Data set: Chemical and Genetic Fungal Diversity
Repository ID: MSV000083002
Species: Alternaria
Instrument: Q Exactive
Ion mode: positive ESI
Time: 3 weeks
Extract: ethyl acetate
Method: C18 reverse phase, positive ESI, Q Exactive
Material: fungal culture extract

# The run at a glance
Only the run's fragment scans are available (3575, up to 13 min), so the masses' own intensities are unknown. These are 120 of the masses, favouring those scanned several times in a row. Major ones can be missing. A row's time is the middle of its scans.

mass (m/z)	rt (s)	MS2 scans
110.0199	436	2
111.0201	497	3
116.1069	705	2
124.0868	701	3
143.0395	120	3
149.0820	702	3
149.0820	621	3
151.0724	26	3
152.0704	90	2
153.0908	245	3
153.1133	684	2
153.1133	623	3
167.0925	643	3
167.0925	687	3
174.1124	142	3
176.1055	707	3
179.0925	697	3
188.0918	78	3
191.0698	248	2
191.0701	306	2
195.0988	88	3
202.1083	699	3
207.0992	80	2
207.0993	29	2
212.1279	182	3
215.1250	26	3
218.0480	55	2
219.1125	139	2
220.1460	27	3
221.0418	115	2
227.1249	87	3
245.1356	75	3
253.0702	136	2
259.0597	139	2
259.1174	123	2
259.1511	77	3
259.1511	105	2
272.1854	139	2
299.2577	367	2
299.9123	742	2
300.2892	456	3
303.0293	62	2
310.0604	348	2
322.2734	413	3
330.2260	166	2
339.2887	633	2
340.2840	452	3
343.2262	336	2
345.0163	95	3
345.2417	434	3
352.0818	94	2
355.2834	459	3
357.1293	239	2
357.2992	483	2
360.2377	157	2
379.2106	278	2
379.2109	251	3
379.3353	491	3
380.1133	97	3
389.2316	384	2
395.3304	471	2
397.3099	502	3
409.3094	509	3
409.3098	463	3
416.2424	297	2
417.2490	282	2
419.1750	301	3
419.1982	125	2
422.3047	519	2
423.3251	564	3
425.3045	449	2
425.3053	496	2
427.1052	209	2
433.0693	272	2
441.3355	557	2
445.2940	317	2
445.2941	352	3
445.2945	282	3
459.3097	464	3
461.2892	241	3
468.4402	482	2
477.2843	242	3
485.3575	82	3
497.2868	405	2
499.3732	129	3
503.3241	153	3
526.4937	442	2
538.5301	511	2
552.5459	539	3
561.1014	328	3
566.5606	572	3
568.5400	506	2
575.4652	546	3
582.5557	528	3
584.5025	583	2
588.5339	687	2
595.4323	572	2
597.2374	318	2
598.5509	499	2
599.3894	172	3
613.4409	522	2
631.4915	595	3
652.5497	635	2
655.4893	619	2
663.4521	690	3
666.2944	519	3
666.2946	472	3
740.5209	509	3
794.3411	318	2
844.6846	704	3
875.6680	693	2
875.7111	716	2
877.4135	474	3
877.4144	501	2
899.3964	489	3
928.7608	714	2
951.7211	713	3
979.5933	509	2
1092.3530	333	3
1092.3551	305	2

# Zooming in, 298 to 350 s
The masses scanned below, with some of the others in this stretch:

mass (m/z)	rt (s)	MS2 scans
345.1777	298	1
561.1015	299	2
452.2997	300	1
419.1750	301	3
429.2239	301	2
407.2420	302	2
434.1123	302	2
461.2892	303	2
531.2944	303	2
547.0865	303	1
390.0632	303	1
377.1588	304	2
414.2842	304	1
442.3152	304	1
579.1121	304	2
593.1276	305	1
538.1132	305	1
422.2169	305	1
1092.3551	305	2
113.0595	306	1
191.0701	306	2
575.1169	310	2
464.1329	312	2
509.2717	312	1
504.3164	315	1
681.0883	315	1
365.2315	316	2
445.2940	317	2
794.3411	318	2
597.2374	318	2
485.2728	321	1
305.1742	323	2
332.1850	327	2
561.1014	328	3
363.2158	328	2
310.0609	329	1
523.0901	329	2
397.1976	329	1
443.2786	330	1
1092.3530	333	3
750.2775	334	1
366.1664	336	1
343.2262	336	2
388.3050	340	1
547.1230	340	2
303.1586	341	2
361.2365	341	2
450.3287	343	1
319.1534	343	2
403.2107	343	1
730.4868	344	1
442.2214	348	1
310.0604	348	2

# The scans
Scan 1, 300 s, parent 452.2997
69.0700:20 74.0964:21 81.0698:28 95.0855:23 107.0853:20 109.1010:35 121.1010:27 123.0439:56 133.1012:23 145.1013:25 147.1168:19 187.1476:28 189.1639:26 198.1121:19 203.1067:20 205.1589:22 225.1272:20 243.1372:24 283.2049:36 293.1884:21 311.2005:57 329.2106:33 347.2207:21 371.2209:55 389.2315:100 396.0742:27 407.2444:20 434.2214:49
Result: Ion formula C25H42NO6+; adduct and structure open. Estimated probability 0.98. Likely class: Prenol lipids.
Fragment ions: m/z 389.2315 C23H33O5+ | m/z 371.2209 C23H31O4+ | m/z 347.2207 C21H31O4+ loss of C4H11NO2 | m/z 243.1372 C16H19O2+ | m/z 225.1272 C16H17O+ | m/z 205.1589 C14H21O+ | m/z 203.1067 C13H15O2+ | m/z 198.1121 C10H16NO3+ | m/z 189.1639 C14H21+ | m/z 187.1476 C14H19+ | m/z 147.1168 C11H15+ | m/z 145.1013 C11H13+ | m/z 133.1012 C10H13+ | m/z 123.0439 C7H7O2+ | m/z 121.1010 C9H13+ | m/z 109.1010 C8H13+ | m/z 107.0853 C8H11+ | m/z 95.0855 C7H11+ | m/z 81.0698 C6H9+ | m/z 69.0700 C5H9+

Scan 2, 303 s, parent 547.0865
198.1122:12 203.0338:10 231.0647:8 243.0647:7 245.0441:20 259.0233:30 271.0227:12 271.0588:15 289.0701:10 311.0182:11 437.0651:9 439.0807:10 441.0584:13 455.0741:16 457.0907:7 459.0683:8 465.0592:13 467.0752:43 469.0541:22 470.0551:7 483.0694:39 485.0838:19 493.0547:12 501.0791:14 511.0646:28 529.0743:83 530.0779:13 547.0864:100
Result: Likely formula C28H18O12 ([M+H]+, ion C28H19O12+). Estimated probability 0.80.
Fragment ions: m/z 547.0864 C28H19O12+ (precursor) | m/z 529.0743 C28H17O11+ loss of H2O | m/z 511.0646 C28H15O10+ loss of 2 H2O | m/z 483.0694 C27H15O9+ loss of CH2O2 + H2O | m/z 467.0752 C27H15O8+ loss of CH4O4 | m/z 457.0907 C26H17O8+ loss of C2H2O4 | m/z 455.0741 C26H15O8+ loss of C2H4O4 | m/z 441.0584 C25H13O8+ loss of C3H6O4 | m/z 439.0807 C26H15O7+ loss of C2H4O5 | m/z 271.0588 C15H11O5+ | m/z 259.0233 C13H7O6+ | m/z 245.0441 C13H9O5+ | m/z 243.0647 C14H11O4+ | m/z 231.0647 C13H11O4+ | m/z 203.0338 C11H7O4+

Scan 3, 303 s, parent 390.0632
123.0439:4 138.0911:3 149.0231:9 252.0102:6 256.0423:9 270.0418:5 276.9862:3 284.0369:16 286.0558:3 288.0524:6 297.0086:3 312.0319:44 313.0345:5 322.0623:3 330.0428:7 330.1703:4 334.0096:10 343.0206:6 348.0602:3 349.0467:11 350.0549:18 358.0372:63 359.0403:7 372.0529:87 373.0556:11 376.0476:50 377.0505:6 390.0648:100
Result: Likely formula C18H15NO7S ([M+H]+, ion C18H16NO7S+). Estimated probability 0.80.
Fragment ions: m/z 390.0648 C18H16NO7S+ (precursor) | m/z 376.0476 C17H14NO7S+ loss of CH2 | m/z 372.0529 C18H14NO6S+ loss of H2O | m/z 358.0372 C17H12NO6S+ loss of CH4O | m/z 330.0428 C16H12NO5S+ loss of C2H4O2 | m/z 312.0319 C16H10NO4S+ loss of C2H6O3 | m/z 284.0369 C15H10NO3S+ loss of C3H6O4 | m/z 270.0418 C11H12NO5S+ loss of C7H4O2 | m/z 256.0423 C14H10NO2S+ loss of C4H6O5 | m/z 149.0231 C8H5O3+ | m/z 123.0439 C7H7O2+

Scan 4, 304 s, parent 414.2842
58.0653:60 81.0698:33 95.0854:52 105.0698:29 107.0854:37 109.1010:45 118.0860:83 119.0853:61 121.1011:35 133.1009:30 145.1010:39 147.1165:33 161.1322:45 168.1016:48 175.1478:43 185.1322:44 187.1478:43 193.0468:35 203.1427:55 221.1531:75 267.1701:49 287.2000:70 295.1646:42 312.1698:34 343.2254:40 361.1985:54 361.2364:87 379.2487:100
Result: Ion formula C22H40NO6+; adduct and structure open. Estimated probability 1.00.
Fragment ions: m/z 379.2487 C22H35O5+ loss of H2O + NH3 | m/z 361.2364 C22H33O4+ loss of 2 H2O + NH3 | m/z 343.2254 C22H31O3+ | m/z 287.2000 C19H27O2+ | m/z 221.1531 C14H21O2+ loss of C8H19NO4 | m/z 203.1427 C14H19O+ | m/z 187.1478 C14H19+ | m/z 185.1322 C14H17+ | m/z 175.1478 C13H19+ | m/z 168.1016 C9H14NO2+ | m/z 161.1322 C12H17+ | m/z 147.1165 C11H15+ | m/z 145.1010 C11H13+ | m/z 133.1009 C10H13+ | m/z 121.1011 C9H13+ | m/z 119.0853 C9H11+ | m/z 109.1010 C8H13+ | m/z 107.0854 C8H11+ | m/z 105.0698 C8H9+ | m/z 95.0854 C7H11+ | m/z 81.0698 C6H9+

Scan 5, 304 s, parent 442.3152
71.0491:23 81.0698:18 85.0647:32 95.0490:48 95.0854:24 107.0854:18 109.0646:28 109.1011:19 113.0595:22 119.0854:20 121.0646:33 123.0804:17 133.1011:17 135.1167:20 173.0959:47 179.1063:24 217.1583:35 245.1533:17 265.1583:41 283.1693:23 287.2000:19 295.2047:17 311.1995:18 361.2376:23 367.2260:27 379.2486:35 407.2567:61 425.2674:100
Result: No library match. No confident formula. Small ions: 135.1167 C10H15+, 133.1011 C10H13+, 123.0804 C8H11O+, 121.0646 C8H9O+, 119.0854 C9H11+, 113.0595 C6H9O2+, 109.1011 C8H13+, 109.0646 C7H9O+, 107.0854 C8H11+, 95.0854 C7H11+, 95.0490 C6H7O+, 85.0647 C5H9O+, 81.0698 C6H9+, 71.0491 C4H7O+.

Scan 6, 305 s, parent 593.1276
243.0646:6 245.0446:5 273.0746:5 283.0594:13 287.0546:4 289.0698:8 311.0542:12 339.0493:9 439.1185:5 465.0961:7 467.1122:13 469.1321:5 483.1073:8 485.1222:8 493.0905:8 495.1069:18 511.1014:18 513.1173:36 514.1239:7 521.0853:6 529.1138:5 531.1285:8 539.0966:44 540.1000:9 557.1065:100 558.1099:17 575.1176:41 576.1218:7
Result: Ion formula C30H25O13+; adduct and structure open. Estimated probability 0.96.
Fragment ions: m/z 575.1176 C30H23O12+ loss of H2O | m/z 557.1065 C30H21O11+ loss of 2 H2O | m/z 539.0966 C30H19O10+ loss of 3 H2O | m/z 531.1285 C29H23O10+ loss of CH2O3 | m/z 529.1138 C29H21O10+ loss of CH2O2 + H2O | m/z 521.0853 C30H17O9+ | m/z 513.1173 C29H21O9+ loss of CH4O4 | m/z 511.1014 C29H19O9+ | m/z 495.1069 C29H19O8+ | m/z 493.0905 C29H17O8+ | m/z 485.1222 C28H21O8+ loss of C2H4O5 | m/z 483.1073 C28H19O8+ loss of C2H6O5 | m/z 467.1122 C28H19O7+ loss of C2H6O6 | m/z 465.0961 C28H17O7+ | m/z 439.1185 C27H19O6+ loss of C3H6O7 | m/z 339.0493 C18H11O7+ | m/z 311.0542 C17H11O6+ | m/z 289.0698 C15H13O6+ | m/z 287.0546 C15H11O6+ | m/z 283.0594 C16H11O5+ | m/z 273.0746 C15H13O5+ | m/z 245.0446 C13H9O5+ | m/z 243.0646 C14H11O4+

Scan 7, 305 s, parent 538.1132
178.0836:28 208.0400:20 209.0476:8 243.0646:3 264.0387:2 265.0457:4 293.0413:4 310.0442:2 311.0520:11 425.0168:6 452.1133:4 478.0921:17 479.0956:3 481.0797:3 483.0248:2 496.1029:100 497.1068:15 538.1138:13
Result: Best ion formula, uncertain: C30H20NO9+. Another ion of the same compound would help confirm this. Estimated probability 0.56.
Fragment ions: m/z 538.1138 C30H20NO9+ (precursor) | m/z 496.1029 C28H18NO8+ loss of C2H2O | m/z 478.0921 C28H16NO7+ loss of C2H4O2

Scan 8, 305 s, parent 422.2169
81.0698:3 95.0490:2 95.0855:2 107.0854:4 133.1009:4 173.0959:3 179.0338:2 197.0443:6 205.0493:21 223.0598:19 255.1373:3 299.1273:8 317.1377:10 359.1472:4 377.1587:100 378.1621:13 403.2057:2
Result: Best ion formula, uncertain: C22H32NO7+. Estimated probability 0.51.
Fragment ions: m/z 377.1587 C20H25O7+ loss of C2H7N | m/z 317.1377 C18H21O5+ loss of C4H11NO2 | m/z 223.0598 C11H11O5+ loss of C11H21NO2 | m/z 205.0493 C11H9O4+ | m/z 197.0443 C9H9O5+ | m/z 133.1009 C10H13+

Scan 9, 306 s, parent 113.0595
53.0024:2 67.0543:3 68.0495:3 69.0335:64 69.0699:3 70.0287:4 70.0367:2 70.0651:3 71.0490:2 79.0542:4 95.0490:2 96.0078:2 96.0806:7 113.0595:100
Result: [M+H-H2O]+ of C6H10O3; best candidate, uncertain: (Hydroxyethyl)methacrylate, C=C(C)C(=O)OCCO. Estimated probability 0.67.
Fragment ions: m/z 113.0595 C6H9O2+ (precursor) | m/z 69.0699 C5H9+ loss of CO2 | m/z 69.0335 C4H5O+ loss of C2H4O | m/z 67.0543 C5H7+ loss of CH2O2
Ranked candidates for C6H10O3 [M+H-H2O]+: (Hydroxyethyl)methacrylate, C=C(C)C(=O)OCCO 0.67 | none of these 0.33

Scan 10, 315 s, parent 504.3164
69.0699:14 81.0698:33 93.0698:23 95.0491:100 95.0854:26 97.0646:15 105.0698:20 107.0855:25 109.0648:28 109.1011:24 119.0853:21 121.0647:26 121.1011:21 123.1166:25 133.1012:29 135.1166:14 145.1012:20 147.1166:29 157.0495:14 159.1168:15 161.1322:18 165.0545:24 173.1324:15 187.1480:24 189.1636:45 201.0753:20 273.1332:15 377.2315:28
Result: Likely formula C25H42O9 ([M+NH4]+, ion C25H46NO9+). Another ion of the same compound would help confirm this. Estimated probability 0.92.
Fragment ions: m/z 377.2315 C22H33O5+ | m/z 273.1332 C13H21O6+ | m/z 201.0753 C9H13O5+ | m/z 189.1636 C14H21+ | m/z 187.1480 C14H19+ | m/z 173.1324 C13H17+ | m/z 165.0545 C9H9O3+ | m/z 161.1322 C12H17+ | m/z 159.1168 C12H15+ | m/z 157.0495 C7H9O4+ | m/z 147.1166 C11H15+ | m/z 145.1012 C11H13+ | m/z 135.1166 C10H15+ | m/z 133.1012 C10H13+ | m/z 123.1166 C9H15+ | m/z 121.1011 C9H13+ | m/z 121.0647 C8H9O+ | m/z 119.0853 C9H11+ | m/z 109.1011 C8H13+ | m/z 109.0648 C7H9O+ | m/z 107.0855 C8H11+ | m/z 105.0698 C8H9+ | m/z 97.0646 C6H9O+ | m/z 95.0854 C7H11+ | m/z 95.0491 C6H7O+ | m/z 93.0698 C7H9+ | m/z 81.0698 C6H9+ | m/z 69.0699 C5H9+

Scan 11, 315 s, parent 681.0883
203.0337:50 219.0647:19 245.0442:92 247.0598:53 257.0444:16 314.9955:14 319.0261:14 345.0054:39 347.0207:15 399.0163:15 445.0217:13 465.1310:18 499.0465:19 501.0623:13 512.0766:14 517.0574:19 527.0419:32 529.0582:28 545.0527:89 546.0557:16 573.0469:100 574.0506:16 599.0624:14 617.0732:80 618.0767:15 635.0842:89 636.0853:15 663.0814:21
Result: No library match. Ranked ion formulas (unconfirmed): C23H25N2O22+, score 0.57. The first would be C23H24N2O22 as [M+H]+. Under C23H25N2O22+: fragments: 635.0842 C22H23N2O20+, 617.0732 C22H21N2O19+, 599.0624 C22H19N2O18+, 573.0469 C20H17N2O18+, 545.0527 C19H17N2O17+, 529.0582 C19H17N2O16+, 527.0419 C19H15N2O16+, 517.0574 C18H17N2O16+, 501.0623 C18H17N2O15+, 499.0465 C18H15N2O15+, 445.0217 C11H13N2O17+, 399.0163 C10H11N2O15+, 347.0207 C7H11N2O14+, 345.0054 C7H9N2O14+, 257.0444 C14H9O5+, 247.0598 C13H11O5+, 245.0442 C13H9O5+, 219.0647 C12H11O4+, 203.0337 C11H7O4+. Precursor loses CH2O2 to 635.0842, CH2O2 + H2O to 617.0732.

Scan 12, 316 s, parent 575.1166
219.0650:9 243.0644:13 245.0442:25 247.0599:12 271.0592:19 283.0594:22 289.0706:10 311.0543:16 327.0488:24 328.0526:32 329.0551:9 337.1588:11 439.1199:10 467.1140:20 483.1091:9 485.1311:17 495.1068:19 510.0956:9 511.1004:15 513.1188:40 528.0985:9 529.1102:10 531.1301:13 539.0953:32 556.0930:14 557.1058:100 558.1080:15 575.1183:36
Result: Likely formula C30H22O12 ([M+H]+, ion C30H23O12+). Estimated probability 0.94.
Fragment ions: m/z 575.1183 C30H23O12+ (precursor) | m/z 557.1058 C30H21O11+ loss of H2O | m/z 539.0953 C30H19O10+ loss of 2 H2O | m/z 513.1188 C29H21O9+ loss of CH2O3 | m/z 511.1004 C29H19O9+ loss of CH2O2 + H2O | m/z 495.1068 C29H19O8+ loss of CH4O4 | m/z 327.0488 C17H11O7+ | m/z 311.0543 C17H11O6+ | m/z 289.0706 C15H13O6+ | m/z 283.0594 C16H11O5+ | m/z 271.0592 C15H11O5+ | m/z 247.0599 C13H11O5+ | m/z 245.0442 C13H9O5+ | m/z 243.0644 C14H11O4+ | m/z 219.0650 C12H11O4+

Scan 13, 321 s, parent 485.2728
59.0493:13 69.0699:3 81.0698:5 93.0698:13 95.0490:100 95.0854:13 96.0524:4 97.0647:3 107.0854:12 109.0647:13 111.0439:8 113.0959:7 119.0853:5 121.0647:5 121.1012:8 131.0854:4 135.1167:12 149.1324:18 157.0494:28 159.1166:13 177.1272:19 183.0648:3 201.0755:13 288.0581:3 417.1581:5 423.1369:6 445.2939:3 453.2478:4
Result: Ion formula C25H41O9+; adduct and structure open. Estimated probability 0.94.
Fragment ions: m/z 453.2478 C24H37O8+ loss of CH4O | m/z 201.0755 C9H13O5+ | m/z 177.1272 C12H17O+ | m/z 159.1166 C12H15+ | m/z 157.0494 C7H9O4+ | m/z 149.1324 C11H17+ | m/z 135.1167 C10H15+ | m/z 131.0854 C10H11+ | m/z 121.1012 C9H13+ | m/z 121.0647 C8H9O+ | m/z 119.0853 C9H11+ | m/z 113.0959 C7H13O+ | m/z 111.0439 C6H7O2+ | m/z 109.0647 C7H9O+ | m/z 107.0854 C8H11+ | m/z 95.0854 C7H11+ | m/z 95.0490 C6H7O+ | m/z 93.0698 C7H9+ | m/z 81.0698 C6H9+ | m/z 59.0493 C3H7O+

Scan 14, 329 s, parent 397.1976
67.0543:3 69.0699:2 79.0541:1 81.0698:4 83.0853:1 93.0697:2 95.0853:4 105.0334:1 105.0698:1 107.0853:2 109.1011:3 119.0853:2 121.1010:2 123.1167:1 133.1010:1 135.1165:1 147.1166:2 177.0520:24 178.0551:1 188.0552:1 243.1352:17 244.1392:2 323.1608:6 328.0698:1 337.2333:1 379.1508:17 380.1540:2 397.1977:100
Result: Likely formula C22H30O5 ([M+Na]+, ion C22H30NaO5+). Estimated probability 0.96.
Fragment ions: m/z 397.1977 C22H30NaO5+ (precursor) | m/z 323.1608 C19H24NaO3+ loss of C3H6O2 | m/z 243.1352 C14H20NaO2+ loss of C8H10O3 | m/z 177.0520 C8H10NaO3+ | m/z 147.1166 C11H15+ | m/z 135.1165 C10H15+ | m/z 133.1010 C10H13+ | m/z 123.1167 C9H15+ | m/z 121.1010 C9H13+ | m/z 119.0853 C9H11+ | m/z 109.1011 C8H13+ | m/z 107.0853 C8H11+ | m/z 105.0698 C8H9+ | m/z 105.0334 C7H5O+ | m/z 95.0853 C7H11+ | m/z 93.0697 C7H9+ | m/z 83.0853 C6H11+ | m/z 81.0698 C6H9+ | m/z 79.0541 C6H7+ | m/z 69.0699 C5H9+ | m/z 67.0543 C5H7+

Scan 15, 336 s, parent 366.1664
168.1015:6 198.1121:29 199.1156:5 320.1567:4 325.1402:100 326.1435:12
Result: Best ion formula, uncertain: C20H25NNaO4+. Estimated probability 0.67.
Fragment ions: m/z 325.1402 C18H22NaO4+ loss of C2H3N | m/z 198.1121 C10H16NO3+ loss of C10H9NaO | m/z 168.1015 C9H14NO2+ loss of C11H11NaO2

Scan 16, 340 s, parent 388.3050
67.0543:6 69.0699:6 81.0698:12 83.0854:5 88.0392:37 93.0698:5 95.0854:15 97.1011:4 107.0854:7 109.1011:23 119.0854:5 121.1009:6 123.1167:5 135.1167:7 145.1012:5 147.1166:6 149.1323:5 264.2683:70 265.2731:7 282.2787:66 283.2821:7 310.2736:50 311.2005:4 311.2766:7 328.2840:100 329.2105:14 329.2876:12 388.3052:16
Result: Likely formula C21H41NO5 ([M+H]+, ion C21H42NO5+). Estimated probability 0.80.
Fragment ions: m/z 388.3052 C21H42NO5+ (precursor) | m/z 328.2840 C19H38NO3+ loss of C2H4O2 | m/z 310.2736 C19H36NO2+ loss of C2H6O3 | m/z 282.2787 C18H36NO+ loss of C3H6O4 | m/z 264.2683 C18H34N+ loss of C3H8O5 | m/z 149.1323 C11H17+ | m/z 147.1166 C11H15+ | m/z 145.1012 C11H13+ | m/z 135.1167 C10H15+ | m/z 123.1167 C9H15+ | m/z 121.1009 C9H13+ | m/z 119.0854 C9H11+ | m/z 109.1011 C8H13+ | m/z 107.0854 C8H11+ | m/z 97.1011 C7H13+ | m/z 95.0854 C7H11+ | m/z 93.0698 C7H9+ | m/z 88.0392 C3H6NO2+ | m/z 83.0854 C6H11+ | m/z 81.0698 C6H9+ | m/z 69.0699 C5H9+ | m/z 67.0543 C5H7+

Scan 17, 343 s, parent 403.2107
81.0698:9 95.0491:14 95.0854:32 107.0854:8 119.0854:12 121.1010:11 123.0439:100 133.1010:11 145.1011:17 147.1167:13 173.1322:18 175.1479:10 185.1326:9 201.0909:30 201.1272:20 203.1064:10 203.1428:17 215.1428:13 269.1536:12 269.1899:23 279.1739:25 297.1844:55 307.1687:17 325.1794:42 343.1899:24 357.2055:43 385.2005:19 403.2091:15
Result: Ion formula C23H31O6+; adduct and structure open. Estimated probability 1.00.
Fragment ions: m/z 403.2091 C23H31O6+ (precursor) | m/z 385.2005 C23H29O5+ loss of H2O | m/z 357.2055 C22H29O4+ loss of CH2O2 | m/z 343.1899 C21H27O4+ loss of C2H4O2 | m/z 325.1794 C21H25O3+ loss of C2H6O3 | m/z 307.1687 C21H23O2+ | m/z 297.1844 C20H25O2+ loss of C3H6O4 | m/z 279.1739 C20H23O+ loss of C3H8O5 | m/z 269.1899 C19H25O+ loss of C4H6O5 | m/z 269.1536 C18H21O2+ loss of C5H10O4 | m/z 215.1428 C15H19O+ loss of C8H12O5 | m/z 203.1428 C14H19O+ | m/z 203.1064 C13H15O2+ | m/z 201.1272 C14H17O+ | m/z 201.0909 C13H13O2+ | m/z 185.1326 C14H17+ | m/z 175.1479 C13H19+ | m/z 173.1322 C13H17+ | m/z 147.1167 C11H15+ | m/z 145.1011 C11H13+ | m/z 133.1010 C10H13+ | m/z 123.0439 C7H7O2+ | m/z 121.1010 C9H13+ | m/z 119.0854 C9H11+ | m/z 107.0854 C8H11+ | m/z 95.0854 C7H11+ | m/z 95.0491 C6H7O+ | m/z 81.0698 C6H9+

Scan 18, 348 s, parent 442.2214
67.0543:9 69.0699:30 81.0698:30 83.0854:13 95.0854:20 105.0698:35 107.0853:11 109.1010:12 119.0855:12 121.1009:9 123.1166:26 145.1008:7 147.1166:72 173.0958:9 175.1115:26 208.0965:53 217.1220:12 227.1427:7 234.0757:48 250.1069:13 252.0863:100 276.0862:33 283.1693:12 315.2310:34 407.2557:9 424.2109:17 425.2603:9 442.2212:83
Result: Ion formula C25H32NO6+; adduct and structure open. Estimated probability 0.99.
Fragment ions: m/z 442.2212 C25H32NO6+ (precursor) | m/z 424.2109 C25H30NO5+ loss of H2O | m/z 283.1693 C19H23O2+ loss of C6H9NO4 | m/z 276.0862 C14H14NO5+ loss of C11H18O | m/z 252.0863 C12H14NO5+ loss of C13H18O | m/z 250.1069 C13H16NO4+ loss of C12H16O2 | m/z 234.0757 C12H12NO4+ | m/z 227.1427 C16H19O+ | m/z 217.1220 C14H17O2+ | m/z 208.0965 C11H14NO3+ | m/z 175.1115 C12H15O+ | m/z 173.0958 C12H13O+ | m/z 147.1166 C11H15+ | m/z 145.1008 C11H13+ | m/z 123.1166 C9H15+ | m/z 121.1009 C9H13+ | m/z 119.0855 C9H11+ | m/z 109.1010 C8H13+ | m/z 107.0853 C8H11+ | m/z 105.0698 C8H9+ | m/z 95.0854 C7H11+ | m/z 83.0854 C6H11+ | m/z 81.0698 C6H9+ | m/z 69.0699 C5H9+ | m/z 67.0543 C5H7+

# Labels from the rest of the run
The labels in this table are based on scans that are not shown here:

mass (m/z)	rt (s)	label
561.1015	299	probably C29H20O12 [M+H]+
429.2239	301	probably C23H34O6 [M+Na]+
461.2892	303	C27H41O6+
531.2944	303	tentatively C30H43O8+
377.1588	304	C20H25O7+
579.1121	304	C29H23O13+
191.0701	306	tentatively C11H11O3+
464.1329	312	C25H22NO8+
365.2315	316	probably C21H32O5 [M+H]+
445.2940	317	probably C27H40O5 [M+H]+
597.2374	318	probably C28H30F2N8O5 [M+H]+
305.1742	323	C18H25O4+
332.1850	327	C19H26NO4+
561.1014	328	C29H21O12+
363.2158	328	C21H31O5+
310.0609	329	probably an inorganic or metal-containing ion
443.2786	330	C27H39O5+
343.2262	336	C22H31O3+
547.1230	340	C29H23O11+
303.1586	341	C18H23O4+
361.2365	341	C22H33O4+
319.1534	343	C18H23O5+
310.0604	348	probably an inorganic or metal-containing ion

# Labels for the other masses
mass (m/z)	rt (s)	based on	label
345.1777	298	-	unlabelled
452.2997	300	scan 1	C25H42NO6+
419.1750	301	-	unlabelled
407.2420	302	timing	probably [M+H]+ of the molecule that gives 429.2239 (C23H34O6)
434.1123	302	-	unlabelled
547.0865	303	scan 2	probably C28H18O12 [M+H]+
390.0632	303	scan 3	probably C18H15NO7S [M+H]+
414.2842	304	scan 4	C22H40NO6+
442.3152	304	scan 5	unlabelled
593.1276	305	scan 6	C30H25O13+
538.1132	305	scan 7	tentatively C30H20NO9+
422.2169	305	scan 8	tentatively C22H32NO7+
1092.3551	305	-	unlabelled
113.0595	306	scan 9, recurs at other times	tentatively (Hydroxyethyl)methacrylate, C6H10O3 [M+H-H2O]+, usually a lab contaminant (perhaps background, or a peak's tail)
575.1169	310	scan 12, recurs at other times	probably C30H22O12 [M+H]+ (perhaps background, or a peak's tail)
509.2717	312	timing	probably [M+Na]+ of the molecule that gives 504.3164 (C25H42O9)
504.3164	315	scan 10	probably C25H42O9 [M+NH4]+
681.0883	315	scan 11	unlabelled
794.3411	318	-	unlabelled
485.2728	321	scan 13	C25H41O9+
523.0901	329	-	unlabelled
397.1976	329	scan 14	probably C22H30O5 [M+Na]+
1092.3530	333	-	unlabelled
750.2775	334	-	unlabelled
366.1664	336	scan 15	tentatively C20H25NNaO4+
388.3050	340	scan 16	probably C21H41NO5 [M+H]+
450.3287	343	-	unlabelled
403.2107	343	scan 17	C23H31O6+
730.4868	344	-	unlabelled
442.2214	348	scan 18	C25H32NO6+

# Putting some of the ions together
- At 301 s, 2 masses probably come from one molecule, C23H34O6: 429.2239 [M+Na]+ and 407.2420 [M+H]+.
- At 315 s, 2 masses probably come from one molecule, C25H42O9: 504.3164 [M+NH4]+ and 509.2717 [M+Na]+.